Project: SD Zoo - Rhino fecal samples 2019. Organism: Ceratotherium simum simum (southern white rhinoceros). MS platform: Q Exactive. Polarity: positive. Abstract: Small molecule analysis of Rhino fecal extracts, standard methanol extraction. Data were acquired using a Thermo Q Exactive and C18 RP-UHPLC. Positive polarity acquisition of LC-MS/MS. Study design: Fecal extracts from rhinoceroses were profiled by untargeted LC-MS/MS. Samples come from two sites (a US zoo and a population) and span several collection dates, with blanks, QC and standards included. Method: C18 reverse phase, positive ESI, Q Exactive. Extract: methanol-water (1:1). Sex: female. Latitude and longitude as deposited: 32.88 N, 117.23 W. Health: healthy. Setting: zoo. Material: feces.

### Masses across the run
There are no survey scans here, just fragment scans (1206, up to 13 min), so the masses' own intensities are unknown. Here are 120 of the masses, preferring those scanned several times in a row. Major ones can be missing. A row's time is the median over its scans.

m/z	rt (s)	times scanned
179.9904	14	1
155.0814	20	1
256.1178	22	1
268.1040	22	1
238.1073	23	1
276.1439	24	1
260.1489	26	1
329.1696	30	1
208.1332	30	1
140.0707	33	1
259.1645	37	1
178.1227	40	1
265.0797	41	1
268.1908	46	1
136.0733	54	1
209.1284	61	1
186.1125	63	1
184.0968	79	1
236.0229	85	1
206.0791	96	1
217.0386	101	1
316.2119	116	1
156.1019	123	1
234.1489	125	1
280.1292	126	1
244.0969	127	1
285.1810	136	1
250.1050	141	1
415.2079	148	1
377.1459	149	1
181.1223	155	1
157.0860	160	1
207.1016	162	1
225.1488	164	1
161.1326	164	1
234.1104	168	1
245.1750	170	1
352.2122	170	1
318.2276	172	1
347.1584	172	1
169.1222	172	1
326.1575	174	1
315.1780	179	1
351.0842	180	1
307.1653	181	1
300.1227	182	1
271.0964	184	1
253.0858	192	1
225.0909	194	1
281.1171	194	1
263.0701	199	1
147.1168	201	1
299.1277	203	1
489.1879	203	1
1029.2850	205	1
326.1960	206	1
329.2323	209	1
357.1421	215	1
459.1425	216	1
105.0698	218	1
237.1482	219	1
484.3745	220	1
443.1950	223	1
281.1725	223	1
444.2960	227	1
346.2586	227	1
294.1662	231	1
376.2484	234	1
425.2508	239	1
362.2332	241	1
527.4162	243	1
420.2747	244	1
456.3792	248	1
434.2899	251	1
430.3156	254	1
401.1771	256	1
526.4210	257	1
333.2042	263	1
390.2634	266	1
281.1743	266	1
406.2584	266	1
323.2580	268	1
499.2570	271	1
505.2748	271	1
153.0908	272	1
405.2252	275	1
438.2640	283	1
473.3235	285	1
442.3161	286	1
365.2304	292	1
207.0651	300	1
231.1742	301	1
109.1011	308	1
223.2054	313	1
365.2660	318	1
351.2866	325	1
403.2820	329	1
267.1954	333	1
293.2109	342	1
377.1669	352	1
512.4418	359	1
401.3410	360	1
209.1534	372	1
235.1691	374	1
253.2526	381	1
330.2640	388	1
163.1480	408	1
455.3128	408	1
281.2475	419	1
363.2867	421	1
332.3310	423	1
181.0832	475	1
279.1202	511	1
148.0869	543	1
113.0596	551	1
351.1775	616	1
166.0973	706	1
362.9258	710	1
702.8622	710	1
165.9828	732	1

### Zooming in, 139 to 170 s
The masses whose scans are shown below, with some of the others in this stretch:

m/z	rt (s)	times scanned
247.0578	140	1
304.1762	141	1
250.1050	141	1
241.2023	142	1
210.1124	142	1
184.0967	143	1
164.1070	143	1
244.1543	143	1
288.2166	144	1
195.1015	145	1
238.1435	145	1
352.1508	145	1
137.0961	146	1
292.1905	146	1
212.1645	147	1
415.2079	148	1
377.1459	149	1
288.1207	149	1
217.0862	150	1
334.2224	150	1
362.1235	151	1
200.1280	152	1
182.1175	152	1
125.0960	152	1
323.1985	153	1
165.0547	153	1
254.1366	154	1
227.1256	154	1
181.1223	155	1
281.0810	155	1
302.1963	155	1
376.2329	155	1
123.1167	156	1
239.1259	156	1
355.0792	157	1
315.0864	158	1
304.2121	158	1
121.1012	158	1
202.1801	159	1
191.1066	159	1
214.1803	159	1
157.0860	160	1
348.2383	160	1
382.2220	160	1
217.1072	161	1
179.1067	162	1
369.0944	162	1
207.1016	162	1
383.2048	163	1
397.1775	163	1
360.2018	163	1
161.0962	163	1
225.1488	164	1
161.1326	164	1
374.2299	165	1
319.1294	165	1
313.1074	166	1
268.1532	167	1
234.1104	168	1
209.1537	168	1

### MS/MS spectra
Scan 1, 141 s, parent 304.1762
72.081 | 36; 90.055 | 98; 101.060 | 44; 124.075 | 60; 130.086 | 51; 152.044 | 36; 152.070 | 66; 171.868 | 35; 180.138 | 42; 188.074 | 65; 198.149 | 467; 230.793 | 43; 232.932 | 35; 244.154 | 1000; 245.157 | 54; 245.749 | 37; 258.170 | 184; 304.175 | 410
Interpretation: Ion C14H26NO6+, likely [M+H]+ of C14H25NO6; structure open. Class: Carboxylic acids and derivatives.
Assigned peaks:
m/z 304.175 precursor
m/z 258.170 C13H24NO4+ loss of CH2O2
m/z 244.154 C12H22NO4+ loss of C2H4O2
m/z 198.149 C11H20NO2+
m/z 180.138 C11H18NO+
m/z 152.070 C8H10NO2+
m/z 130.086 C6H12NO2+
m/z 124.075 C7H10NO+
m/z 101.060 C5H9O2+
m/z 90.055 C3H8NO2+

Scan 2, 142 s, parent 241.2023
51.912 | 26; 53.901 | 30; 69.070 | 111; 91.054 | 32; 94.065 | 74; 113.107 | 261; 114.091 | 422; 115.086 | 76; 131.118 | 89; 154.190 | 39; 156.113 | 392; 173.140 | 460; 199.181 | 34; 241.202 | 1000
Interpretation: Ion C12H25N4O+, likely [M+H]+ of C12H24N4O; structure open. Class: Carboxylic acids and derivatives.
Ranked candidates for C12H24N4O [M+H]+:
29% CC(=O)NCCCCNC(N)=NCC=C(C)C
24% CC(=O)NCCCCN(CC=C(C)C)C(=N)N
47% none of these
Assigned peaks:
m/z 241.202 precursor
m/z 199.181 C11H23N2O+ loss of CH2N2
m/z 173.140 C7H17N4O+ loss of C5H8
m/z 156.113 C7H14N3O+ loss of C5H11N
m/z 131.118 C6H15N2O+
m/z 115.086 C5H11N2O+
m/z 114.091 C6H12NO+
m/z 113.107 C6H13N2+
m/z 94.065 C6H8N+
m/z 91.054 C7H7+
m/z 69.070 C5H9+

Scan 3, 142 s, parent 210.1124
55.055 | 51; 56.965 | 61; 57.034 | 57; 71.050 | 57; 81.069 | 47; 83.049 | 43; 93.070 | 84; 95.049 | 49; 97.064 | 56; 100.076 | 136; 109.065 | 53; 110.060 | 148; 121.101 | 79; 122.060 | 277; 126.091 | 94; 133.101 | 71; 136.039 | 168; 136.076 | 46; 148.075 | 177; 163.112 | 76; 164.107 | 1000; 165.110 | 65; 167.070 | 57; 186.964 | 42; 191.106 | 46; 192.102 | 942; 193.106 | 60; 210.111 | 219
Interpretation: Ion C11H16NO3+, likely [M+H]+ of C11H15NO3; structure open.
Assigned peaks:
m/z 210.111 precursor
m/z 192.102 C11H14NO2+ loss of H2O
m/z 167.070 C9H11O3+ loss of C2H5N
m/z 164.107 C10H14NO+ loss of CH2O2
m/z 148.075 C9H10NO+ loss of C2H6O2
m/z 136.076 C8H10NO+ loss of C3H6O2
m/z 136.039 C7H6NO2+ loss of C4H10O
m/z 133.101 C10H13+ loss of CH3NO3
m/z 126.091 C7H12NO+ loss of C4H4O2
m/z 122.060 C7H8NO+ loss of C4H8O2
m/z 121.101 C9H13+ loss of C2H3NO3
m/z 110.060 C6H8NO+
m/z 109.065 C7H9O+
m/z 100.076 C5H10NO+
m/z 97.064 C6H9O+
m/z 95.049 C6H7O+
m/z 93.070 C7H9+
m/z 83.049 C5H7O+
m/z 81.069 C6H9+
m/z 71.050 C4H7O+
m/z 57.034 C3H5O+
m/z 55.055 C4H7+

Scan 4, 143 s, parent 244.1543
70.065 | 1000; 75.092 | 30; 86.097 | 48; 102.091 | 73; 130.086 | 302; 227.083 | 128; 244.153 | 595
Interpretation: Ion formula C12H22NO4+; adduct and structure open.
Assigned peaks:
m/z 244.153 precursor
m/z 130.086 C6H12NO2+
m/z 102.091 C5H12NO+
m/z 86.097 C5H12N+
m/z 70.065 C4H8N+

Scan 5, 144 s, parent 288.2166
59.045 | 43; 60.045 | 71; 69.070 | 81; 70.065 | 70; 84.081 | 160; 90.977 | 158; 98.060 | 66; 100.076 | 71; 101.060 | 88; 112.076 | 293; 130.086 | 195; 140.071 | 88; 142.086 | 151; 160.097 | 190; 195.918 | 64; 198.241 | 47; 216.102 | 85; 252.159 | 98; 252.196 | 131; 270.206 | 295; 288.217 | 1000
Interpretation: Ion formula C15H30NO4+; adduct and structure open.
Assigned peaks:
m/z 288.217 precursor
m/z 270.206 C15H28NO3+ loss of H2O
m/z 252.196 C15H26NO2+ loss of 2 H2O
m/z 160.097 C7H14NO3+
m/z 142.086 C7H12NO2+
m/z 140.071 C7H10NO2+
m/z 130.086 C6H12NO2+
m/z 112.076 C6H10NO+
m/z 101.060 C5H9O2+
m/z 100.076 C5H10NO+
m/z 98.060 C5H8NO+
m/z 84.081 C5H10N+
m/z 70.065 C4H8N+
m/z 69.070 C5H9+
m/z 60.045 C2H6NO+

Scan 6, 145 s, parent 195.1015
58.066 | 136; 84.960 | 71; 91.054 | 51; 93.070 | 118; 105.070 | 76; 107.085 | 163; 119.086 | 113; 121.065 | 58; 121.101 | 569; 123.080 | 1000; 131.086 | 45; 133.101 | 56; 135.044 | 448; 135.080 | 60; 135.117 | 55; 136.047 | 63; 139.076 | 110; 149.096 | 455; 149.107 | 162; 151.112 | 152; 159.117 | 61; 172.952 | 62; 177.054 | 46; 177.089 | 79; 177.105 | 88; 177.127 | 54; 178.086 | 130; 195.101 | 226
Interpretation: Ion C11H15O3+, likely [M+H]+ of C11H14O3; structure open.
Assigned peaks:
m/z 195.101 precursor
m/z 151.112 C10H15O+ loss of CO2
m/z 149.096 C10H13O+ loss of CH2O2
m/z 139.076 C8H11O2+ loss of C3H4O
m/z 135.080 C9H11O+ loss of C2H4O2
m/z 135.044 C8H7O2+ loss of C3H8O
m/z 133.101 C10H13+ loss of CH2O3
m/z 131.086 C10H11+ loss of CH2O2 + H2O
m/z 123.080 C8H11O+ loss of C3H4O2
m/z 121.101 C9H13+ loss of C2H2O3
m/z 121.065 C8H9O+ loss of C3H6O2
m/z 119.086 C9H11+ loss of C2H4O3
m/z 107.085 C8H11+ loss of C3H4O3
m/z 105.070 C8H9+ loss of C3H6O3
m/z 93.070 C7H9+
m/z 91.054 C7H7+

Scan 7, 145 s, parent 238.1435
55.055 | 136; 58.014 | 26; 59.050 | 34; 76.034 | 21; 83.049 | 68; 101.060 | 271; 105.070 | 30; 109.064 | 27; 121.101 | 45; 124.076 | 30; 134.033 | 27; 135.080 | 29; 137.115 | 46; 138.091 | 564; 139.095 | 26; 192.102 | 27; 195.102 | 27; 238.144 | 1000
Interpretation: Ion formula C13H20NO3+; adduct and structure open.
Ranked candidates for C13H19NO3 [M+H]+:
12% 5-hydroxy-N-[2-(4-hydroxyphenyl)ethyl]pentanamide, O=C(CCCCO)NCCc1ccc(O)cc1
7% 7-Angelylretronecine, CC=C(C)C(=O)OC1CCN2CC=C(CO)C12
81% none of these
Assigned peaks:
m/z 238.144 precursor
m/z 195.102 C11H15O3+ loss of C2H5N
m/z 192.102 C11H14NO2+ loss of C2H6O
m/z 138.091 C8H12NO+
m/z 135.080 C9H11O+
m/z 124.076 C7H10NO+
m/z 121.101 C9H13+
m/z 109.064 C7H9O+
m/z 105.070 C8H9+
m/z 101.060 C5H9O2+
m/z 83.049 C5H7O+
m/z 59.050 C3H7O+
m/z 55.055 C4H7+

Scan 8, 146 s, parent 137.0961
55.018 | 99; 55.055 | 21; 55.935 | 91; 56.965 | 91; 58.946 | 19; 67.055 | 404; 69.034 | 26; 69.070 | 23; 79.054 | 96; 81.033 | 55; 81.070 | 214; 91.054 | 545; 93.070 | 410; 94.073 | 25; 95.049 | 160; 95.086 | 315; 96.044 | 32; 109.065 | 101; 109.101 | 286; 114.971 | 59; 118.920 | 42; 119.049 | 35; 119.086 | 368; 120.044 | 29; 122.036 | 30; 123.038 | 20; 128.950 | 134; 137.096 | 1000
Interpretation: Ion formula C9H13O+; adduct and structure open.
Assigned peaks:
m/z 137.096 precursor
m/z 119.086 C9H11+ loss of H2O
m/z 109.101 C8H13+ loss of CO
m/z 109.065 C7H9O+ loss of C2H4
m/z 95.086 C7H11+ loss of C2H2O
m/z 95.049 C6H7O+ loss of C3H6
m/z 93.070 C7H9+ loss of C2H4O
m/z 91.054 C7H7+ loss of C2H6O
m/z 81.070 C6H9+ loss of C3H4O
m/z 81.033 C5H5O+ loss of C4H8
m/z 79.054 C6H7+ loss of C3H6O
m/z 69.070 C5H9+ loss of C4H4O
m/z 69.034 C4H5O+ loss of C5H8
m/z 67.055 C5H7+ loss of C4H6O
m/z 55.018 C3H3O+ loss of C6H10

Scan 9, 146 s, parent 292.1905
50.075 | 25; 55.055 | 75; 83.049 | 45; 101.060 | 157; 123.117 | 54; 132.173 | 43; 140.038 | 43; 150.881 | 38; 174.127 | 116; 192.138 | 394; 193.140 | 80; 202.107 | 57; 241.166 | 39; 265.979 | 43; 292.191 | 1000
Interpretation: Ion formula C17H26NO3+; adduct and structure open.
Assigned peaks:
m/z 292.191 precursor
m/z 192.138 C12H18NO+
m/z 174.127 C12H16N+
m/z 123.117 C9H15+
m/z 101.060 C5H9O2+
m/z 83.049 C5H7O+
m/z 55.055 C4H7+

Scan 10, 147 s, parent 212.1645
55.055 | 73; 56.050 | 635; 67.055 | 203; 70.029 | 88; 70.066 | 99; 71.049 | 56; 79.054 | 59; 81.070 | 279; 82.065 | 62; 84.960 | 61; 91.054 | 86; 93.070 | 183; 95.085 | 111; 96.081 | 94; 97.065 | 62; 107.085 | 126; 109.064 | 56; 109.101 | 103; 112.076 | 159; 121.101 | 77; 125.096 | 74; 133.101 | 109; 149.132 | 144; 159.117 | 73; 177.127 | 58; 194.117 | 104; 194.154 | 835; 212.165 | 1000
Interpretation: Ion formula C12H22NO2+; adduct and structure open.
Assigned peaks:
m/z 212.165 precursor
m/z 194.154 C12H20NO+ loss of H2O
m/z 177.127 C12H17O+ loss of H2O + NH3
m/z 159.117 C12H15+ loss of 2 H2O + NH3
m/z 149.132 C11H17+ loss of CH5NO2
m/z 133.101 C10H13+
m/z 125.096 C8H13O+ loss of C4H9NO
m/z 121.101 C9H13+ loss of C3H9NO2
m/z 112.076 C6H10NO+
m/z 109.101 C8H13+
m/z 109.064 C7H9O+
m/z 107.085 C8H11+
m/z 97.065 C6H9O+
m/z 96.081 C6H10N+
m/z 95.085 C7H11+
m/z 93.070 C7H9+
m/z 91.054 C7H7+
m/z 82.065 C5H8N+
m/z 81.070 C6H9+
m/z 79.054 C6H7+
m/z 71.049 C4H7O+
m/z 70.066 C4H8N+
m/z 70.029 C3H4NO+
m/z 67.055 C5H7+
m/z 56.050 C3H6N+
m/z 55.055 C4H7+

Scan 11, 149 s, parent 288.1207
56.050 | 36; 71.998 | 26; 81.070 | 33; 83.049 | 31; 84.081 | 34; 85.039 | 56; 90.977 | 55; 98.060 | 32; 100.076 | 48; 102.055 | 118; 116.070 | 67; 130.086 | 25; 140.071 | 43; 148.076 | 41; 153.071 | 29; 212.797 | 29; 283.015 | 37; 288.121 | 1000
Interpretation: Ion C14H19NNaO4+, likely [M+Na]+ of C14H19NO4; structure open. Another ion of the same compound would help confirm this.
Assigned peaks:
m/z 288.121 precursor
m/z 153.071 C12H9+
m/z 148.076 C9H10NO+
m/z 140.071 C7H10NO2+
m/z 130.086 C6H12NO2+
m/z 116.070 C5H10NO2+
m/z 102.055 C4H8NO2+
m/z 100.076 C5H10NO+
m/z 98.060 C5H8NO+
m/z 84.081 C5H10N+
m/z 83.049 C5H7O+
m/z 81.070 C6H9+
m/z 56.050 C3H6N+

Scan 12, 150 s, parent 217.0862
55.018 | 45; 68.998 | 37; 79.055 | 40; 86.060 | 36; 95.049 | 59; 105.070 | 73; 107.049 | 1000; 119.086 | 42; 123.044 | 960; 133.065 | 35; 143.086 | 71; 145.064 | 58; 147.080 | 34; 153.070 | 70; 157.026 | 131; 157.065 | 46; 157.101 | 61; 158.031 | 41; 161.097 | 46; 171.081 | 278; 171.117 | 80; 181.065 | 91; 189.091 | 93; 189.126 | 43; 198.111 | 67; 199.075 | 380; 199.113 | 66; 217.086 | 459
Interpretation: Tentative composition C13H13O3+.
Assigned peaks:
m/z 217.086 precursor
m/z 199.075 C13H11O2+ loss of H2O
m/z 189.091 C12H13O2+ loss of CO
m/z 181.065 C13H9O+ loss of 2 H2O
m/z 171.081 C12H11O+ loss of CH2O2
m/z 161.097 C11H13O+ loss of C2O2
m/z 157.065 C11H9O+ loss of C2H4O2
m/z 153.070 C12H9+ loss of CH2O2 + H2O
m/z 143.086 C11H11+ loss of C2H2O3
m/z 123.044 C7H7O2+ loss of C6H6O
m/z 119.086 C9H11+ loss of C4H2O3
m/z 107.049 C7H7O+
m/z 105.070 C8H9+
m/z 95.049 C6H7O+
m/z 55.018 C3H3O+

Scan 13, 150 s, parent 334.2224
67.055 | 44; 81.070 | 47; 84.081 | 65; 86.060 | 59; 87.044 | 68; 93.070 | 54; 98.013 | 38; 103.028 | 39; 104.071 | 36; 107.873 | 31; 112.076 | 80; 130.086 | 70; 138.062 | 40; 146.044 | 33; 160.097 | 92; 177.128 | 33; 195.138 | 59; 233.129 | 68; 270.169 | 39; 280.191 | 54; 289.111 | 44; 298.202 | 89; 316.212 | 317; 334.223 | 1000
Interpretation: Tentative composition C16H32NO6+.
Assigned peaks:
m/z 334.223 precursor
m/z 316.212 C16H30NO5+ loss of H2O
m/z 298.202 C16H28NO4+ loss of 2 H2O
m/z 280.191 C16H26NO3+ loss of 3 H2O
m/z 177.128 C12H17O+
m/z 160.097 C7H14NO3+
m/z 130.086 C6H12NO2+
m/z 112.076 C6H10NO+
m/z 104.071 C4H10NO2+
m/z 93.070 C7H9+
m/z 87.044 C4H7O2+
m/z 86.060 C4H8NO+
m/z 84.081 C5H10N+
m/z 81.070 C6H9+
m/z 67.055 C5H7+

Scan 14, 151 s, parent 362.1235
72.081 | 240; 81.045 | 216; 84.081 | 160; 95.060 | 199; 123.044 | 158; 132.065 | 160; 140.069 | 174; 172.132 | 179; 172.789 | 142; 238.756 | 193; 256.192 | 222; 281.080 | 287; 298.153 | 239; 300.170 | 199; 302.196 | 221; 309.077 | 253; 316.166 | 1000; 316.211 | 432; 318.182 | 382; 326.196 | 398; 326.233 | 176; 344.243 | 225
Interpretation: Small ions: 123.044 C7H7O2+, 95.060 C5H7N2+, 84.081 C5H10N+, 81.045 C4H5N2+, 72.081 C4H10N+. Commonly read as 84.081 (lysine or pipecolate immonium), though other structures fit.

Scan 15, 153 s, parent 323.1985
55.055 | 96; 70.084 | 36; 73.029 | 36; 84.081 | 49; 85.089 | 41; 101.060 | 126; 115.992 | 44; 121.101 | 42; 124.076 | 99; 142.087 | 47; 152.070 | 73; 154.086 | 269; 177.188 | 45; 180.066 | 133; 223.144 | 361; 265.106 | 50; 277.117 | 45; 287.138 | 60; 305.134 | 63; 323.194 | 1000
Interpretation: Small ions: 154.086 C8H12NO2+, 124.076 C7H10NO+, 121.101 C9H13+, 101.060 C5H9O2+, 84.081 C5H10N+, 55.055 C4H7+.

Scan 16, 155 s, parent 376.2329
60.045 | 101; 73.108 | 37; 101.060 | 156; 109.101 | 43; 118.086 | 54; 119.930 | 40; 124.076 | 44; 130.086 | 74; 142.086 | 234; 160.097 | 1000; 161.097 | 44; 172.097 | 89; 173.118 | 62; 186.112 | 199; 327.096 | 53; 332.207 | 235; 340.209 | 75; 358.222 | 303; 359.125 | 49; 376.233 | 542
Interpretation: Tentative composition C18H34NO7+.
Assigned peaks:
m/z 376.233 precursor
m/z 358.222 C18H32NO6+ loss of H2O
m/z 332.207 C16H30NO6+ loss of C2H4O
m/z 186.112 C9H16NO3+
m/z 173.118 C9H17O3+
m/z 172.097 C8H14NO3+
m/z 160.097 C7H14NO3+
m/z 142.086 C7H12NO2+
m/z 130.086 C6H12NO2+
m/z 124.076 C7H10NO+
m/z 118.086 C5H12NO2+
m/z 109.101 C8H13+
m/z 101.060 C5H9O2+
m/z 60.045 C2H6NO+

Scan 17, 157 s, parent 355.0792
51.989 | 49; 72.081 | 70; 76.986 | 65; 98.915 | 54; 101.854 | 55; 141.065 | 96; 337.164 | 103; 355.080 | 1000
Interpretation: Ion formula C17H16NaO7+; adduct and structure open. Another ion of the same compound would help confirm this.

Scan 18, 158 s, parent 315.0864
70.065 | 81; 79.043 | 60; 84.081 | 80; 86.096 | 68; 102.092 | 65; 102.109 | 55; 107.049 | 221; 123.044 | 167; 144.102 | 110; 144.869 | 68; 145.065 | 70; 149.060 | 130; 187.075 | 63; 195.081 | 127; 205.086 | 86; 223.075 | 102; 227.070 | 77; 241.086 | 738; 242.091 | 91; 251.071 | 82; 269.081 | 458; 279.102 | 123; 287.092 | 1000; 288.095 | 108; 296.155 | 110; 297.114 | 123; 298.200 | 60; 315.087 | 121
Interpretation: Ion formula C17H15O6+; adduct and structure open.
Assigned peaks:
m/z 315.087 precursor
m/z 287.092 C16H15O5+ loss of CO
m/z 269.081 C16H13O4+ loss of CH2O2
m/z 251.071 C16H11O3+ loss of CH2O2 + H2O
m/z 241.086 C15H13O3+ loss of C2H2O3
m/z 227.070 C14H11O3+ loss of C3H4O3
m/z 223.075 C15H11O2+ loss of C2H4O4
m/z 195.081 C14H11O+
m/z 187.075 C12H11O2+
m/z 149.060 C9H9O2+
m/z 145.065 C10H9O+
m/z 123.044 C7H7O2+
m/z 107.049 C7H7O+

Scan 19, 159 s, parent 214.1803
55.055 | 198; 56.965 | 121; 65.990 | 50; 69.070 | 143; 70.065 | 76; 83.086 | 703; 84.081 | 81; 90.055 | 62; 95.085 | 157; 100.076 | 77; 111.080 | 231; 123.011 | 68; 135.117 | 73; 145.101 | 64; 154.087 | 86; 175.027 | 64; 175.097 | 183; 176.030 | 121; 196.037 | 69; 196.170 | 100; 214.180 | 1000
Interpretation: Ion formula C12H24NO2+; adduct and structure open.
Assigned peaks:
m/z 214.180 precursor
m/z 196.170 C12H22NO+ loss of H2O
m/z 135.117 C10H15+
m/z 111.080 C7H11O+
m/z 100.076 C5H10NO+
m/z 95.085 C7H11+
m/z 90.055 C3H8NO2+
m/z 84.081 C5H10N+
m/z 83.086 C6H11+
m/z 70.065 C4H8N+
m/z 69.070 C5H9+
m/z 55.055 C4H7+

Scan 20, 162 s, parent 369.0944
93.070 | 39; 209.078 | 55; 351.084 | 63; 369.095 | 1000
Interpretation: Ion formula C18H18NaO7+; adduct and structure open.
Assigned peaks:
m/z 369.095 precursor
m/z 351.084 C18H16NaO6+ loss of H2O
m/z 93.070 C7H9+

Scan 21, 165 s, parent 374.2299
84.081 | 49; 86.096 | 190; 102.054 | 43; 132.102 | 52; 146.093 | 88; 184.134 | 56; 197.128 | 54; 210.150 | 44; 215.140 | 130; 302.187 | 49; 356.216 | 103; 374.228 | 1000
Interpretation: Small ions: 146.093 C5H12N3O2+, 132.102 C6H14NO2+, 86.096 C5H12N+, 84.081 C5H10N+. Commonly read as 86.096 (leucine or isoleucine immonium), 84.081 (lysine or pipecolate immonium), though other structures fit.

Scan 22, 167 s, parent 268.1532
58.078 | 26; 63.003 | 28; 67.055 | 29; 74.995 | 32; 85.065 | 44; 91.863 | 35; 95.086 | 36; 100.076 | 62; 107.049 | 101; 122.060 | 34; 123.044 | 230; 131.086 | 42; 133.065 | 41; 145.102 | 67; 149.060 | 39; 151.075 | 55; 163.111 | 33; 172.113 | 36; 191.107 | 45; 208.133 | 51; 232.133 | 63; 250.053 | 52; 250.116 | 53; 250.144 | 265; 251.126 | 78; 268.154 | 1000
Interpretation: Mass differences fit NH3 to 251.126, 2 H2O to 232.133, C2H4O2 to 208.133. Small ions: 163.111 C11H15O+, 145.102 C11H13+, 131.086 C10H11+, 123.044 C7H7O2+, 122.060 C7H8NO+, 107.049 C7H7O+, 100.076 C5H10NO+, 95.086 C7H11+, 67.055 C5H7+.

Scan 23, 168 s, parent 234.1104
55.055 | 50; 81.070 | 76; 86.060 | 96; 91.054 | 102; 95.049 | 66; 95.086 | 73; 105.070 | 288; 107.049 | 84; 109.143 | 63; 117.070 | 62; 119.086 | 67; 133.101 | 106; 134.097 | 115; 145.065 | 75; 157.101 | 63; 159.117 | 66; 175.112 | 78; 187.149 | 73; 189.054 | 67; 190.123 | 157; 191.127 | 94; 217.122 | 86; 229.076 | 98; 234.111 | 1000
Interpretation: Small ions: 157.101 C12H13+, 134.097 C9H12N+, 133.101 C10H13+, 119.086 C9H11+, 107.049 C7H7O+, 105.070 C8H9+, 95.086 C7H11+, 95.049 C6H7O+, 91.054 C7H7+, 86.060 C4H8NO+, 81.070 C6H9+. Commonly read as 91.054 (benzyl or tropylium), though other structures fit.

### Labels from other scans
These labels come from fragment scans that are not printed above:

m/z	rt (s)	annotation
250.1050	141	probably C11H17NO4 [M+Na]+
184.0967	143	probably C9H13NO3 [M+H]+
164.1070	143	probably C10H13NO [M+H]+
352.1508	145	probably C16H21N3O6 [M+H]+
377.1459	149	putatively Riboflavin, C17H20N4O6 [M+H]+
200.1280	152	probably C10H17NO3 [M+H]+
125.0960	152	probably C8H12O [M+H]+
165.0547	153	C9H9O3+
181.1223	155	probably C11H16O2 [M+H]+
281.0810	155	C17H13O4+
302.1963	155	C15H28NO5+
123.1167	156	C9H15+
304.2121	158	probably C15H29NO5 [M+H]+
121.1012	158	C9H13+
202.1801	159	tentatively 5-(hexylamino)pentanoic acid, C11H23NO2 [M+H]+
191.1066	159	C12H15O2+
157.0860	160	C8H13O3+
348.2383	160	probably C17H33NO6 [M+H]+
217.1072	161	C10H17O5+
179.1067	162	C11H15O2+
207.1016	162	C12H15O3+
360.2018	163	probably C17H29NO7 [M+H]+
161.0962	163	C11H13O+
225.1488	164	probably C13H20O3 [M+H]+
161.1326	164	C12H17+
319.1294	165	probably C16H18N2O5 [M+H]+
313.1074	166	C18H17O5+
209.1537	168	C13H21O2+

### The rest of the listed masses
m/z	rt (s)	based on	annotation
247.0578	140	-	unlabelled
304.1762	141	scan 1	probably C14H25NO6 [M+H]+
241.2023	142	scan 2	probably C12H24N4O [M+H]+
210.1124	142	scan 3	probably C11H15NO3 [M+H]+
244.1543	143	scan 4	C12H22NO4+
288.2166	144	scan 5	C15H30NO4+
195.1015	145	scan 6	probably C11H14O3 [M+H]+
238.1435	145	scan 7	C13H20NO3+
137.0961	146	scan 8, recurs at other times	C9H13O+ (perhaps background, or a peak's tail)
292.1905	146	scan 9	C17H26NO3+
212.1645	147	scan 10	C12H22NO2+
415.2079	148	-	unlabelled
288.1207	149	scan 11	probably C14H19NO4 [M+Na]+
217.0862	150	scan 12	tentatively C13H13O3+
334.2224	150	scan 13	tentatively C16H32NO6+
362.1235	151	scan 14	unlabelled
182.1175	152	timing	probably [M+H-H2O]+ of the molecule that gives 200.1280 (C10H17NO3)
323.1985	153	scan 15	unlabelled
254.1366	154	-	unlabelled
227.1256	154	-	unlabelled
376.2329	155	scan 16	tentatively C18H34NO7+
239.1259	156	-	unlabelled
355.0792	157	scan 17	probably C17H16NaO7+
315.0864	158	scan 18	C17H15O6+
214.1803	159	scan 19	C12H24NO2+
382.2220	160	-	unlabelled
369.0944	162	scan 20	C18H18NaO7+
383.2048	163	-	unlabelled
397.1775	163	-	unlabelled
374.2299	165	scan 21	unlabelled
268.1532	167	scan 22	unlabelled
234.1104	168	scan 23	unlabelled

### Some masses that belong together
- At 152 s, 2 masses probably come from one molecule, C10H17NO3: 200.1280 [M+H]+ and 182.1175 [M+H-H2O]+.